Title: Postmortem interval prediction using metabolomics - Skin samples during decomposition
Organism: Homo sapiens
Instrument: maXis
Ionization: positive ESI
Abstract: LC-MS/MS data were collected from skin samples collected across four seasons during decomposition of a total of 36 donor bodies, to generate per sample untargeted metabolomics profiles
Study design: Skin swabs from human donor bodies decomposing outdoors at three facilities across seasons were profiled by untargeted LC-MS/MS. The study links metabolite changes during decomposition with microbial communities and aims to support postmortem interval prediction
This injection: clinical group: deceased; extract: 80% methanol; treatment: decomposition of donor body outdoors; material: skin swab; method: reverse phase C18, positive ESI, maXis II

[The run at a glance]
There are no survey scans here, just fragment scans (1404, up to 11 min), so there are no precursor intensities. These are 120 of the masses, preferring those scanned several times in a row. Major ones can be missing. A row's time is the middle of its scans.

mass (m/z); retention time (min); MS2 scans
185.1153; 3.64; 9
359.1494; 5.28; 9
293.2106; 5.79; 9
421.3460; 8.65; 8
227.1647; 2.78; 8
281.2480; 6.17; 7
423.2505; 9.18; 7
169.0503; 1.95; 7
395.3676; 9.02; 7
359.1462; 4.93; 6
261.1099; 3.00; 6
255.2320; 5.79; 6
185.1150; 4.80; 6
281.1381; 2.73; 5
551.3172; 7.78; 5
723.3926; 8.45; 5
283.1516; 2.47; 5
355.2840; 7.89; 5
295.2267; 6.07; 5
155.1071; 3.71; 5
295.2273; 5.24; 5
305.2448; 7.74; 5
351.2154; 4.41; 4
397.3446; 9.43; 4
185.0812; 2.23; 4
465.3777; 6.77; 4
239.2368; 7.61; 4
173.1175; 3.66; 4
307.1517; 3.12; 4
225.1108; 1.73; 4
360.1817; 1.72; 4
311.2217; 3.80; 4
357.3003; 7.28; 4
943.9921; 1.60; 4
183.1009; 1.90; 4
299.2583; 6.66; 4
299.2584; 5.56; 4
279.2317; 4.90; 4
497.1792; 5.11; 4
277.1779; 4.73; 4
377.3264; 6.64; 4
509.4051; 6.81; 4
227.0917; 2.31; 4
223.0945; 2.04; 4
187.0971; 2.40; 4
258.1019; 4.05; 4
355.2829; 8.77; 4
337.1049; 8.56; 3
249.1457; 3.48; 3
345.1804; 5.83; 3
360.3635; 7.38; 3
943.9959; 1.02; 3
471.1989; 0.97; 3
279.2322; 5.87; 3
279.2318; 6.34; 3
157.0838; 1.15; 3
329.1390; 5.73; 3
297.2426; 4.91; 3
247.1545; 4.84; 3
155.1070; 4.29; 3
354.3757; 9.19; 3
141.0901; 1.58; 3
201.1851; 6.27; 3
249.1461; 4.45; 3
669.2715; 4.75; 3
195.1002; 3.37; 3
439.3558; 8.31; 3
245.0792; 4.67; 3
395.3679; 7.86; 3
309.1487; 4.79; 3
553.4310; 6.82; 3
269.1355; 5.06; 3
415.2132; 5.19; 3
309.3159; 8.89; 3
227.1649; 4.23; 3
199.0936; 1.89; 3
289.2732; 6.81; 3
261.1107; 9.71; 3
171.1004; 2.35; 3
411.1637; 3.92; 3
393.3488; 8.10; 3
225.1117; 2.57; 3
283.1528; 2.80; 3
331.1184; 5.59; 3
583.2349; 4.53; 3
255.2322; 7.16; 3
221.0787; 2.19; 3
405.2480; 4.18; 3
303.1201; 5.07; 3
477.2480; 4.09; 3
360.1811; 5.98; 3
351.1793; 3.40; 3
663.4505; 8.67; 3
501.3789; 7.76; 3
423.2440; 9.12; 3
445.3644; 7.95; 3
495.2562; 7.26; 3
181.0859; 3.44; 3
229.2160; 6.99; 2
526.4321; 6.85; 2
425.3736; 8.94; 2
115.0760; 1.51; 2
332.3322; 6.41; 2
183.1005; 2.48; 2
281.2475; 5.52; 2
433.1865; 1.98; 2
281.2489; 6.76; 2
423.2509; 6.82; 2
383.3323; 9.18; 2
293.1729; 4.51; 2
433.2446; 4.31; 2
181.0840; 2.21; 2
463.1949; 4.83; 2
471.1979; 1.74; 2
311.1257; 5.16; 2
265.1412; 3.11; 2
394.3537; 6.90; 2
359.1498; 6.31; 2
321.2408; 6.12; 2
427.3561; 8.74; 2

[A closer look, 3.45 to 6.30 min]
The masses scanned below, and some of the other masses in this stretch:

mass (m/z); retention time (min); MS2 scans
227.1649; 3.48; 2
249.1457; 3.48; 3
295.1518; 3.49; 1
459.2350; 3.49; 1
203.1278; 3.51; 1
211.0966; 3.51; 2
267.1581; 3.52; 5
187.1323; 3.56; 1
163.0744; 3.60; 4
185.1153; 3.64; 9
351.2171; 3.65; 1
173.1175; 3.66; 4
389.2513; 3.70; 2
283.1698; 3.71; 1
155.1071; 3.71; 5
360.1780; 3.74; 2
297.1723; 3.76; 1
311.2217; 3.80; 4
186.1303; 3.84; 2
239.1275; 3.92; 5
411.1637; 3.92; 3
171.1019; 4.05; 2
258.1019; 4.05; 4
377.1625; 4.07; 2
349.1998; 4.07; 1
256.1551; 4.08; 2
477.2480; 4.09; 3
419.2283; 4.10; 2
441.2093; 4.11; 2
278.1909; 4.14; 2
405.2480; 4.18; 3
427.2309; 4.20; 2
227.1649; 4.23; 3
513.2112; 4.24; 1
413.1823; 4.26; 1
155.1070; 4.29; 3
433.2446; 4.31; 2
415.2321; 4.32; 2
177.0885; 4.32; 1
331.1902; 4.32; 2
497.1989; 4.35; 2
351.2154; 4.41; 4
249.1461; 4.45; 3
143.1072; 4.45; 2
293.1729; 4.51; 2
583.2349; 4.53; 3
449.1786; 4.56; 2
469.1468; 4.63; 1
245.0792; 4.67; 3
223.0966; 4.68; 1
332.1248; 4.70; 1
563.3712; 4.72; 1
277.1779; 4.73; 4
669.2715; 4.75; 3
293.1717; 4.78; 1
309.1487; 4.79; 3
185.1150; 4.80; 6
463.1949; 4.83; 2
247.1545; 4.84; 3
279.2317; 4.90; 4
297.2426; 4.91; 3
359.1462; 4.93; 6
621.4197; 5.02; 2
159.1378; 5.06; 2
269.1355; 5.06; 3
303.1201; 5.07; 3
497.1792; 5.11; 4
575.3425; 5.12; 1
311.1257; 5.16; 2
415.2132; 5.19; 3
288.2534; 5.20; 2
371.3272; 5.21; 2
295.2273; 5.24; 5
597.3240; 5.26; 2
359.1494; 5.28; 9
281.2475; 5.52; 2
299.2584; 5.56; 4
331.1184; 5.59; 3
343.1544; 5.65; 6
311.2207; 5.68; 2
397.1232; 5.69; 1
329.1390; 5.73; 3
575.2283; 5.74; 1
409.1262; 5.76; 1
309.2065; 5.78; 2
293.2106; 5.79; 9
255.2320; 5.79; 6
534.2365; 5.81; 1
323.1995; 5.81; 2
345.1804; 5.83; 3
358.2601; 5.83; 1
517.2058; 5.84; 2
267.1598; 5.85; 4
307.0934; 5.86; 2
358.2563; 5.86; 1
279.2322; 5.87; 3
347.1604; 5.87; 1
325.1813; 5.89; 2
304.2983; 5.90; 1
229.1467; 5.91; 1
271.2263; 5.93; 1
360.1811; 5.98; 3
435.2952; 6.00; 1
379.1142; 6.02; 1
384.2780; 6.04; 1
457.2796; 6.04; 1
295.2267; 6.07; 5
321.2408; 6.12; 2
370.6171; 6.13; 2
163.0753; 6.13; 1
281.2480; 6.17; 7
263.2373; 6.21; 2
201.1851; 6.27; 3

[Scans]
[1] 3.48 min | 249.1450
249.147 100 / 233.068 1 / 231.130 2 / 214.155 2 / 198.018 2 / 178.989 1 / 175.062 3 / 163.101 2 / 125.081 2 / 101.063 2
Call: Ion formula probably C15H21O3+. This scan alone may not settle the call.

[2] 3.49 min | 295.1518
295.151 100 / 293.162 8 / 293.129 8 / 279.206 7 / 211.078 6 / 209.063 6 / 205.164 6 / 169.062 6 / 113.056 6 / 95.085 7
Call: Not annotated.

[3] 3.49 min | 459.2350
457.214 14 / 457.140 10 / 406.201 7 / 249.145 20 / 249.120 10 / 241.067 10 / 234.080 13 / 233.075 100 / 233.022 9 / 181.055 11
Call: Ion formula probably C26H35O7+. This scan alone may not settle the call. Some main peaks are unassigned, so the spectrum may be mixed.

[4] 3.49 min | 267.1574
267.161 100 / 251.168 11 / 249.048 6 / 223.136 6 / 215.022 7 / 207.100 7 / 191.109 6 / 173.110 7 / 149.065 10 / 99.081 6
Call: Ion formula probably C15H23O4+. This scan alone may not settle the call.

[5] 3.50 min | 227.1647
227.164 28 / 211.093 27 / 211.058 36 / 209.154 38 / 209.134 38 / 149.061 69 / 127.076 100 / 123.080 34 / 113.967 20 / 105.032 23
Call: Precursor loses H2O to 209.154. Ion formula probably C13H23O3+. This scan alone may not settle the call.

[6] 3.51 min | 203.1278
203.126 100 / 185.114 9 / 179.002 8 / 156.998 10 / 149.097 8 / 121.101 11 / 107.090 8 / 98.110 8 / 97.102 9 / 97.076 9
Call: Precursor loses 3 H2O to 149.097. Ion C10H19O4+, likely [M+H]+ of C10H18O4; structure open.

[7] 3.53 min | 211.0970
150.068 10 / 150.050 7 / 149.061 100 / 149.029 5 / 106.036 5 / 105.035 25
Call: [M+H]+ of C11H14O4, probably 2-(2-Hydroxyethoxy)ethyl benzoate, O=C(OCCOCCO)c1ccccc1. Class: Benzene and substituted derivatives. This scan alone may not settle the call.
Candidates for C11H14O4 [M+H]+, with the chance of each:
2-(2-Hydroxyethoxy)ethyl benzoate, O=C(OCCOCCO)c1ccccc1: 0.77
none of these: 0.23

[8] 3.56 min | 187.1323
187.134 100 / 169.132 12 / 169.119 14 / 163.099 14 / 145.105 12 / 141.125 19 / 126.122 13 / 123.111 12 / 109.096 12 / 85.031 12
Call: Ion formula probably C10H19O3+. This scan alone may not settle the call.

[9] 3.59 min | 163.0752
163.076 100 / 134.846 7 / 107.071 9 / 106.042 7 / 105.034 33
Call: The ion is C10H11O2+.
Candidates for C10H10O2 [M+H]+, with the chance of each:
Benzoylacetone, CC(=O)CC(=O)c1ccccc1: 0.50
Allyl benzoate, C=CCOC(=O)c1ccccc1: 0.14
none of these: 0.36

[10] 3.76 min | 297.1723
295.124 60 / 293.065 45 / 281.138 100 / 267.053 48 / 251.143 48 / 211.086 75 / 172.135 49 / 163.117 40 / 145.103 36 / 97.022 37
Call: By mass alone: 172.135 C9H18NO2+.

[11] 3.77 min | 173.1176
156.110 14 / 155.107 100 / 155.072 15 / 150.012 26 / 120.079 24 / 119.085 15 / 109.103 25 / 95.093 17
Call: Ion C9H17O3+, likely [M+H]+ of C9H16O3; structure open.
Candidates for C9H16O3 [M+H]+, with the chance of each:
FA 9:1+1O, O=CCCCCCCCC(=O)O: 0.06
4-oxononanoic acid, CCCCCC(=O)CCC(=O)O: 0.04
none of these: 0.90

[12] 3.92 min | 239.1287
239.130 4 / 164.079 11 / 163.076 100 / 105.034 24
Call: Ion C13H19O4+, likely [M+H]+ of C13H18O4; structure open. Class: Benzene and substituted derivatives.

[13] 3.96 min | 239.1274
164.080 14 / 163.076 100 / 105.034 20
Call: Ion C13H19O4+, likely [M+H]+ of C13H18O4; structure open. Class: Benzene and substituted derivatives.

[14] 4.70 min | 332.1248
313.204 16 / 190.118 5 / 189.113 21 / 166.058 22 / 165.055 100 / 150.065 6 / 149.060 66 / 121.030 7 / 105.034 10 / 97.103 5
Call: Tentative formulas, best first: C16H18N3O5+, score 0.13.

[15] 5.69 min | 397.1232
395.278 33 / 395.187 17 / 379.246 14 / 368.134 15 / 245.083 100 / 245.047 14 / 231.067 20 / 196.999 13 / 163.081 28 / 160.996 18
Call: Ion formula probably C20H22NaO7+. This ion alone may not settle the call.

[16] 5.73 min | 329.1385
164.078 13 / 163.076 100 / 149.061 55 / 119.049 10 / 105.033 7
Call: Tentatively 2-(2-benzoyloxyethoxy)ethyl 4-methylbenzoate, Cc1ccc(C(=O)OCCOCCOC(=O)c2ccccc2)cc1 (C19H20O5, [M+H]+). Class: Benzene and substituted derivatives.
Candidates for C19H20O5 [M+H]+, with the chance of each:
2-(2-benzoyloxyethoxy)ethyl 4-methylbenzoate, Cc1ccc(C(=O)OCCOCCOC(=O)c2ccccc2)cc1: 0.61
none of these: 0.39

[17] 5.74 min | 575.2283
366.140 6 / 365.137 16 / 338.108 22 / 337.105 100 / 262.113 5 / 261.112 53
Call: Ion formula probably C31H36NaO9+.

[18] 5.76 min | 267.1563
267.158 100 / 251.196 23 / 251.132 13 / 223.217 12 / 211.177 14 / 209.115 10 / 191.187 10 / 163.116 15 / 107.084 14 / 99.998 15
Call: Ion formula probably C15H23O4+. This scan alone may not settle the call.

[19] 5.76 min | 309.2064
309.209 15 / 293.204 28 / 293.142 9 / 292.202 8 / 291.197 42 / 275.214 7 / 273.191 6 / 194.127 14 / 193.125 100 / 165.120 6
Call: Precursor loses H2O to 291.197. Ion formula probably C18H29O4+. Some main peaks are unassigned, so the spectrum may be mixed.

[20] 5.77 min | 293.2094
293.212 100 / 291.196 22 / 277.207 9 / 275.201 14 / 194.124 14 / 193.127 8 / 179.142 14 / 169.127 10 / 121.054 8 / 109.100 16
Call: Precursor loses H2O to 275.201. Ion formula probably C18H29O3+.

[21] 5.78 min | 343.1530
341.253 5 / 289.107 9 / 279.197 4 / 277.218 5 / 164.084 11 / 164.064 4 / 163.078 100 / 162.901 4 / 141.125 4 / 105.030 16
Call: The ion is C20H23O5+. Some main peaks are unassigned, so the spectrum may be mixed.

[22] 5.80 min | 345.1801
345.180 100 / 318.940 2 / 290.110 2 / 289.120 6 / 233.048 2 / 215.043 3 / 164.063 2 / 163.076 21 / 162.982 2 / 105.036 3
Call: Precursor loses C4H8 to 289.120. Ion formula probably C19H25N2O4+.

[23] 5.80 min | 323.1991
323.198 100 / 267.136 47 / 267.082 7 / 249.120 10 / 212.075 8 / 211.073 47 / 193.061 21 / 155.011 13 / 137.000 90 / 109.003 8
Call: Precursor loses C4H8 to 267.136. Ion formula probably C15H32O5P+.
Candidates for C15H31O5P [M+H]+, with the chance of each:
butyl 3-dibutoxyphosphorylpropanoate, CCCCOC(=O)CCP(=O)(OCCCC)OCCCC: 0.42
butyl 2-dibutoxyphosphorylpropanoate, CCCCOC(=O)C(C)P(=O)(OCCCC)OCCCC: 0.07
none of these: 0.51

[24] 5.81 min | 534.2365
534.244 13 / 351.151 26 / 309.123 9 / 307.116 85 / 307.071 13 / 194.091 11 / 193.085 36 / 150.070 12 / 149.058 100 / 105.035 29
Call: The ion is C27H36NO10+. Class: Benzene and substituted derivatives. This scan alone may not settle the call.

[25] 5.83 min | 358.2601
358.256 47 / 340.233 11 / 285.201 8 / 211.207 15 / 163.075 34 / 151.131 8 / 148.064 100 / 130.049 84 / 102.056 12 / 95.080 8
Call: Ion formula probably C19H36NO5+. Class: Carboxylic acids and derivatives.

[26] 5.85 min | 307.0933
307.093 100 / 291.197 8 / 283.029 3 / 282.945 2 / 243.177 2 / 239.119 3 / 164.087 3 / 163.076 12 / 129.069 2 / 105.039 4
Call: Ion formula probably C17H16NaO4+. This scan alone may not settle the call.

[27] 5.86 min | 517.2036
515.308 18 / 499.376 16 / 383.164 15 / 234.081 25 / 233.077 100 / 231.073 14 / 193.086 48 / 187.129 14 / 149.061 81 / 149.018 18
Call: Ion formula probably C27H33O10+. This scan alone may not settle the call. Some main peaks are unassigned, so the spectrum may be mixed.

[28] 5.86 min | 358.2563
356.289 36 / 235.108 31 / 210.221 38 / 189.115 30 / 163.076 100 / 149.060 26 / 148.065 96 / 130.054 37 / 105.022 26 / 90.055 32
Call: The ion is C19H36NO5+. This scan alone may not settle the call.

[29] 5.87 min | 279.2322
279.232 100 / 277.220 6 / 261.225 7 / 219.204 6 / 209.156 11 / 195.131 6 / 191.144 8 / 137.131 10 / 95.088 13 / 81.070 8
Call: Ion formula probably C18H31O2+.

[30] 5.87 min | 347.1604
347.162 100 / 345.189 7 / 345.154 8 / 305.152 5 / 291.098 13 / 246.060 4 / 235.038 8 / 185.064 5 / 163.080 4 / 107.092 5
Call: Precursor loses C2H2O to 305.152, C4H8 to 291.098. Ion formula probably C14H29NaO6P+. This ion alone may not settle the call.

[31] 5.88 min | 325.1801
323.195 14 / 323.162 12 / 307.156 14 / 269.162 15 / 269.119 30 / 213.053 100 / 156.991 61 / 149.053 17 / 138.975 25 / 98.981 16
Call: Precursor loses C4H8 to 269.119. Ion formula probably C14H30O6P+. This scan alone may not settle the call.

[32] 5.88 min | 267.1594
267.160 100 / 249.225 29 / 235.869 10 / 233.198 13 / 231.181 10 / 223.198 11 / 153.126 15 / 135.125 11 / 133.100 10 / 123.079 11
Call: Unknown.

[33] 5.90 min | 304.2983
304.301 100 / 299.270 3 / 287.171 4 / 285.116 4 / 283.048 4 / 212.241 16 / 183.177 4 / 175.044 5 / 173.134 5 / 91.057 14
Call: Ion formula probably C21H38N+.

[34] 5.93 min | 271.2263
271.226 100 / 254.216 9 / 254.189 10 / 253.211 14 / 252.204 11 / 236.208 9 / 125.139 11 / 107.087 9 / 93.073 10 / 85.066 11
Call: Ion formula probably C16H31O3+. This scan alone may not settle the call.

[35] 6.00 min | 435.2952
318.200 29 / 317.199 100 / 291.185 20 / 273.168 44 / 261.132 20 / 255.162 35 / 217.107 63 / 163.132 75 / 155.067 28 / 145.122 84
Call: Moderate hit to Bis[2-(2-butoxyethoxy)ethyl] hexandioate, CCCCOCCOCCOC(=O)CCCCC(=O)OCCOCCOCCCC; C22H42O8 as [M+H]+. The formula is firmer than the structure.

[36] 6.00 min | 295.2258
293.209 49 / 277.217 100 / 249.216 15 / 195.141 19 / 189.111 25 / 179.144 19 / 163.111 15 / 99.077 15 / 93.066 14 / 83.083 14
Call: Precursor loses H2O to 277.217. The ion is C18H31O3+.

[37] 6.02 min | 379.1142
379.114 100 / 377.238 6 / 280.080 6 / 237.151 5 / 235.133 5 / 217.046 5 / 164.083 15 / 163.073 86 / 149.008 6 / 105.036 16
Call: Ion formula probably C20H20NaO6+.

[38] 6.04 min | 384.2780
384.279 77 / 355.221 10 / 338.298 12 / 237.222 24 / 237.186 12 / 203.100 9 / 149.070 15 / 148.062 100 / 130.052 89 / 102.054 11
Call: Tentatively the lipid FA 16:1 amide of glutamic acid (C21H37NO5, [M+H]+). This scan alone may not settle the call.

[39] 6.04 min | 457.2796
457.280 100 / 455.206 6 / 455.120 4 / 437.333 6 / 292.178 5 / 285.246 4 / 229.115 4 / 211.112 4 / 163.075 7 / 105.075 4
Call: Appears at about the same time as scan 35, and together they fit one molecule, C22H42O8, as [M+H]+ there and [M+Na]+ here. The ion is then C22H42NaO8+.

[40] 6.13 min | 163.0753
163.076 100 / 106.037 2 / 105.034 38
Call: The ion is C10H11O2+.
Candidates, with the chance of each:
Allyl benzoate, C=CCOC(=O)c1ccccc1 as [M+H]+: 0.38
Benzoylacetone, CC(=O)CC(=O)c1ccccc1 as [M+H]+: 0.11
3-hydroxypropyl benzoate, O=C(OCCCO)c1ccccc1 as [M+H-H2O]+: 0.06
none of these: 0.45

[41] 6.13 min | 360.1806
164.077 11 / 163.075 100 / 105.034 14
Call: Tentatively Di(propylene glycol) dibenzoate, CC(COCC(C)OC(=O)c1ccccc1)OC(=O)c1ccccc1 (C20H22O5, [M+NH4]+).
Candidates for C20H22O5 [M+NH4]+, with the chance of each:
Di(propylene glycol) dibenzoate, CC(COCC(C)OC(=O)c1ccccc1)OC(=O)c1ccccc1: 0.63
2-(2-benzoyloxypropoxy)propyl benzoate, CC(COC(=O)c1ccccc1)OCC(C)OC(=O)c1ccccc1: 0.14
2-(1-benzoyloxypropan-2-yloxy)propyl benzoate, CC(COC(=O)c1ccccc1)OC(C)COC(=O)c1ccccc1: 0.06
3-(3-benzoyloxypropoxy)propyl benzoate, O=C(OCCCOCCCOC(=O)c1ccccc1)c1ccccc1: 0.04
none of these: 0.13

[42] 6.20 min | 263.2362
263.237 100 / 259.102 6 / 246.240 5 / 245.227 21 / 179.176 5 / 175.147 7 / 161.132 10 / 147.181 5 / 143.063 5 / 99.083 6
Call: Precursor loses H2O to 245.227. Ion formula probably C18H31O+.

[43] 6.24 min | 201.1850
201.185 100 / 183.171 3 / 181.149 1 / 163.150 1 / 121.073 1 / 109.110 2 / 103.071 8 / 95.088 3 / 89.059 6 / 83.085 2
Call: Ion formula probably C12H25O2+.

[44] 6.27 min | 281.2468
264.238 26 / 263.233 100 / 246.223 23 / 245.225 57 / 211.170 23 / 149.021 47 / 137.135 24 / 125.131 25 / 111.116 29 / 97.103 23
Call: Precursor loses 2 H2O to 245.225. The ion is C18H33O2+. Some main peaks are unassigned, so the spectrum may be mixed.

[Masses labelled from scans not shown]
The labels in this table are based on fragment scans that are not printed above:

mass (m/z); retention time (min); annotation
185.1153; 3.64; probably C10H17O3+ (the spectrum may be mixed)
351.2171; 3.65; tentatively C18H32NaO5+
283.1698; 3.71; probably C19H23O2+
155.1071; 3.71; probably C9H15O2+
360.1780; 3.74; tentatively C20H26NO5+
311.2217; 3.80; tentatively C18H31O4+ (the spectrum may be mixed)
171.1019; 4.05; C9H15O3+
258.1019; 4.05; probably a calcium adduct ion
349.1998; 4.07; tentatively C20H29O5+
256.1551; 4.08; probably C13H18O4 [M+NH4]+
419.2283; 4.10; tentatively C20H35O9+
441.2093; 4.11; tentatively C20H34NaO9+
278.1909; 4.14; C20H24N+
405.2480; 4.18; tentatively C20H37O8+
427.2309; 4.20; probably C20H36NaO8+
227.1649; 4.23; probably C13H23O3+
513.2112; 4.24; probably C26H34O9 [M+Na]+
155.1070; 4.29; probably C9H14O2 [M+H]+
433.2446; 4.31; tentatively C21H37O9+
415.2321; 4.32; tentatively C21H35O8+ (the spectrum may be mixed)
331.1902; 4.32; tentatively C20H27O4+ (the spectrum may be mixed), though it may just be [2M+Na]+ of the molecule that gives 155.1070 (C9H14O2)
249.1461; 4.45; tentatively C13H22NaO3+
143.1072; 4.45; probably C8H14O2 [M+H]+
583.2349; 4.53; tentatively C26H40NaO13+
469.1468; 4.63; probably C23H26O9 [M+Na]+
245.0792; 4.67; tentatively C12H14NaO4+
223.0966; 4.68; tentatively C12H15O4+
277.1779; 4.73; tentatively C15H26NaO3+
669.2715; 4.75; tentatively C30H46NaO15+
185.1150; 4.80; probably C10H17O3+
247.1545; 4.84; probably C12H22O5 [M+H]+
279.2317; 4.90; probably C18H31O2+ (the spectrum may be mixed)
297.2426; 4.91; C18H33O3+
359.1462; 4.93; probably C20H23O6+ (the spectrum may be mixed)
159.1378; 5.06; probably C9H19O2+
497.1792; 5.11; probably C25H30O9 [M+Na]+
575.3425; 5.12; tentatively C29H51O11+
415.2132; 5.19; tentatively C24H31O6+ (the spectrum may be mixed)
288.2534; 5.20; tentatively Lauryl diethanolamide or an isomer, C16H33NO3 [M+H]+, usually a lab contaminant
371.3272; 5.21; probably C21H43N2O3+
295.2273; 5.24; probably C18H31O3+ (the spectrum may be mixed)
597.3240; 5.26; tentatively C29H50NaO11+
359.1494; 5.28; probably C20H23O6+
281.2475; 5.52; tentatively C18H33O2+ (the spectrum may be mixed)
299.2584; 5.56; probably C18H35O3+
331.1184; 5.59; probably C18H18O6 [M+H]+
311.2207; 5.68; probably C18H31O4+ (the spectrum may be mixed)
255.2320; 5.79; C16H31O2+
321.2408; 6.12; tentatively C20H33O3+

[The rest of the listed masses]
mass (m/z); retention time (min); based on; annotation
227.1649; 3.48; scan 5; tentatively C13H23O3+
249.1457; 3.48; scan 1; tentatively C15H21O3+
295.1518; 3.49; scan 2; unassigned
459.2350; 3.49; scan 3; tentatively C26H35O7+ (the spectrum may be mixed)
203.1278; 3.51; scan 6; probably C10H18O4 [M+H]+
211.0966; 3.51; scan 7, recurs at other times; likely 2-(2-Hydroxyethoxy)ethyl benzoate, C11H14O4 [M+H]+, usually a lab contaminant (perhaps background, or a peak's tail)
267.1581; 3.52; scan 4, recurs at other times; tentatively C15H23O4+ (perhaps background, or a peak's tail)
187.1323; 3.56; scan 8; tentatively C10H19O3+
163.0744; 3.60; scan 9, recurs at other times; C10H11O2+ (perhaps background, or a peak's tail)
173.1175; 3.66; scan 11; probably C9H16O3 [M+H]+
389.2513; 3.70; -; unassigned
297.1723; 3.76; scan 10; unassigned
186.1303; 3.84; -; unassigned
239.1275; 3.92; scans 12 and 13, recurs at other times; probably C13H18O4 [M+H]+ (perhaps background, or a peak's tail)
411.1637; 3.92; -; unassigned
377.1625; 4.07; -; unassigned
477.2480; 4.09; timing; probably [2M+H]+ of the molecule that gives 256.1551 (C13H18O4)
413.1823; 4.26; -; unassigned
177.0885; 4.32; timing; probably [M+Na]+ of the molecule that gives 155.1070 (C9H14O2)
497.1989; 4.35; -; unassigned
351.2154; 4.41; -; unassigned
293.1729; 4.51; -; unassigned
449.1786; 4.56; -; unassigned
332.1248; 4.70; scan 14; unassigned
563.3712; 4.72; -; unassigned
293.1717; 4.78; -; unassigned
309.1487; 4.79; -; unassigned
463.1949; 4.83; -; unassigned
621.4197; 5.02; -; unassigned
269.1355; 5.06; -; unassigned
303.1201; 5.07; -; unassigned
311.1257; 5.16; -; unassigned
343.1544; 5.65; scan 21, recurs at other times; probably C20H23O5+ (the spectrum may be mixed) (perhaps background, or a peak's tail)
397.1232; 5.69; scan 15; tentatively C20H22NaO7+
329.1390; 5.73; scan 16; tentatively 2-(2-benzoyloxyethoxy)ethyl 4-methylbenzoate, C19H20O5 [M+H]+, usually a lab contaminant
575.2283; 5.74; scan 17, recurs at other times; tentatively C31H36NaO9+ (perhaps background, or a peak's tail)
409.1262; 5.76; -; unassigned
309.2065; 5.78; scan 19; tentatively C18H29O4+ (the spectrum may be mixed)
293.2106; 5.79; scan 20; tentatively C18H29O3+
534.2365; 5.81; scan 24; probably C27H36NO10+
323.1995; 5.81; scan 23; tentatively C15H32O5P+
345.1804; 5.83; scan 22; tentatively C19H25N2O4+
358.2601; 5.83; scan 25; tentatively C19H36NO5+
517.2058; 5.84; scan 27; tentatively C27H33O10+ (the spectrum may be mixed)
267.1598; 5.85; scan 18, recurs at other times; tentatively C15H23O4+ (perhaps background, or a peak's tail)
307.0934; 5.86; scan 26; tentatively C17H16NaO4+
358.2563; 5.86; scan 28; probably C19H36NO5+
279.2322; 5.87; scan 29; tentatively C18H31O2+
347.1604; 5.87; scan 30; tentatively C14H29NaO6P+
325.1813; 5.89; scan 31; tentatively C14H30O6P+
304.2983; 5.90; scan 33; tentatively C21H38N+
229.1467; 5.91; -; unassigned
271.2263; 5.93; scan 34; tentatively C16H31O3+
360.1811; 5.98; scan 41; tentatively Di(propylene glycol) dibenzoate, C20H22O5 [M+NH4]+, usually a lab contaminant
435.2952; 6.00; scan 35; tentatively Bis[2-(2-butoxyethoxy)ethyl] hexandioate or an isomer, C22H42O8 [M+H]+, usually a lab contaminant
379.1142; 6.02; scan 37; tentatively C20H20NaO6+
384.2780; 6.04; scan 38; tentatively FA 16:1 amide of glutamic acid, C21H37NO5 [M+H]+
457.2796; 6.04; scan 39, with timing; probably [M+Na]+ of the molecule that gives 435.2952 (tentatively Bis[2-(2-butoxyethoxy)ethyl] hexandioate or an isomer), usually a lab contaminant
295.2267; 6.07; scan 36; probably C18H31O3+
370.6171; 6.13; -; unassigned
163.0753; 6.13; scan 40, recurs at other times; C10H11O2+ (perhaps background, or a peak's tail)
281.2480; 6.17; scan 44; probably C18H33O2+ (the spectrum may be mixed)
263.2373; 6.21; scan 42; tentatively C18H31O+
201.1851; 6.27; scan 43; tentatively C12H25O2+

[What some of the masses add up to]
- At 4.08 min, 2 masses probably come from one molecule, C13H18O4: 256.1551 [M+NH4]+ and 477.2480 [2M+H]+.
- At 4.29 min, 2 masses probably come from one molecule, C9H14O2: 155.1070 [M+H]+ and 177.0885 [M+Na]+.
- At 6.00 min, 2 masses probably come from one molecule, tentatively Bis[2-(2-butoxyethoxy)ethyl] hexandioate or an isomer (C22H42O8), usually a lab contaminant: 435.2952 [M+H]+ and 457.2796 [M+Na]+.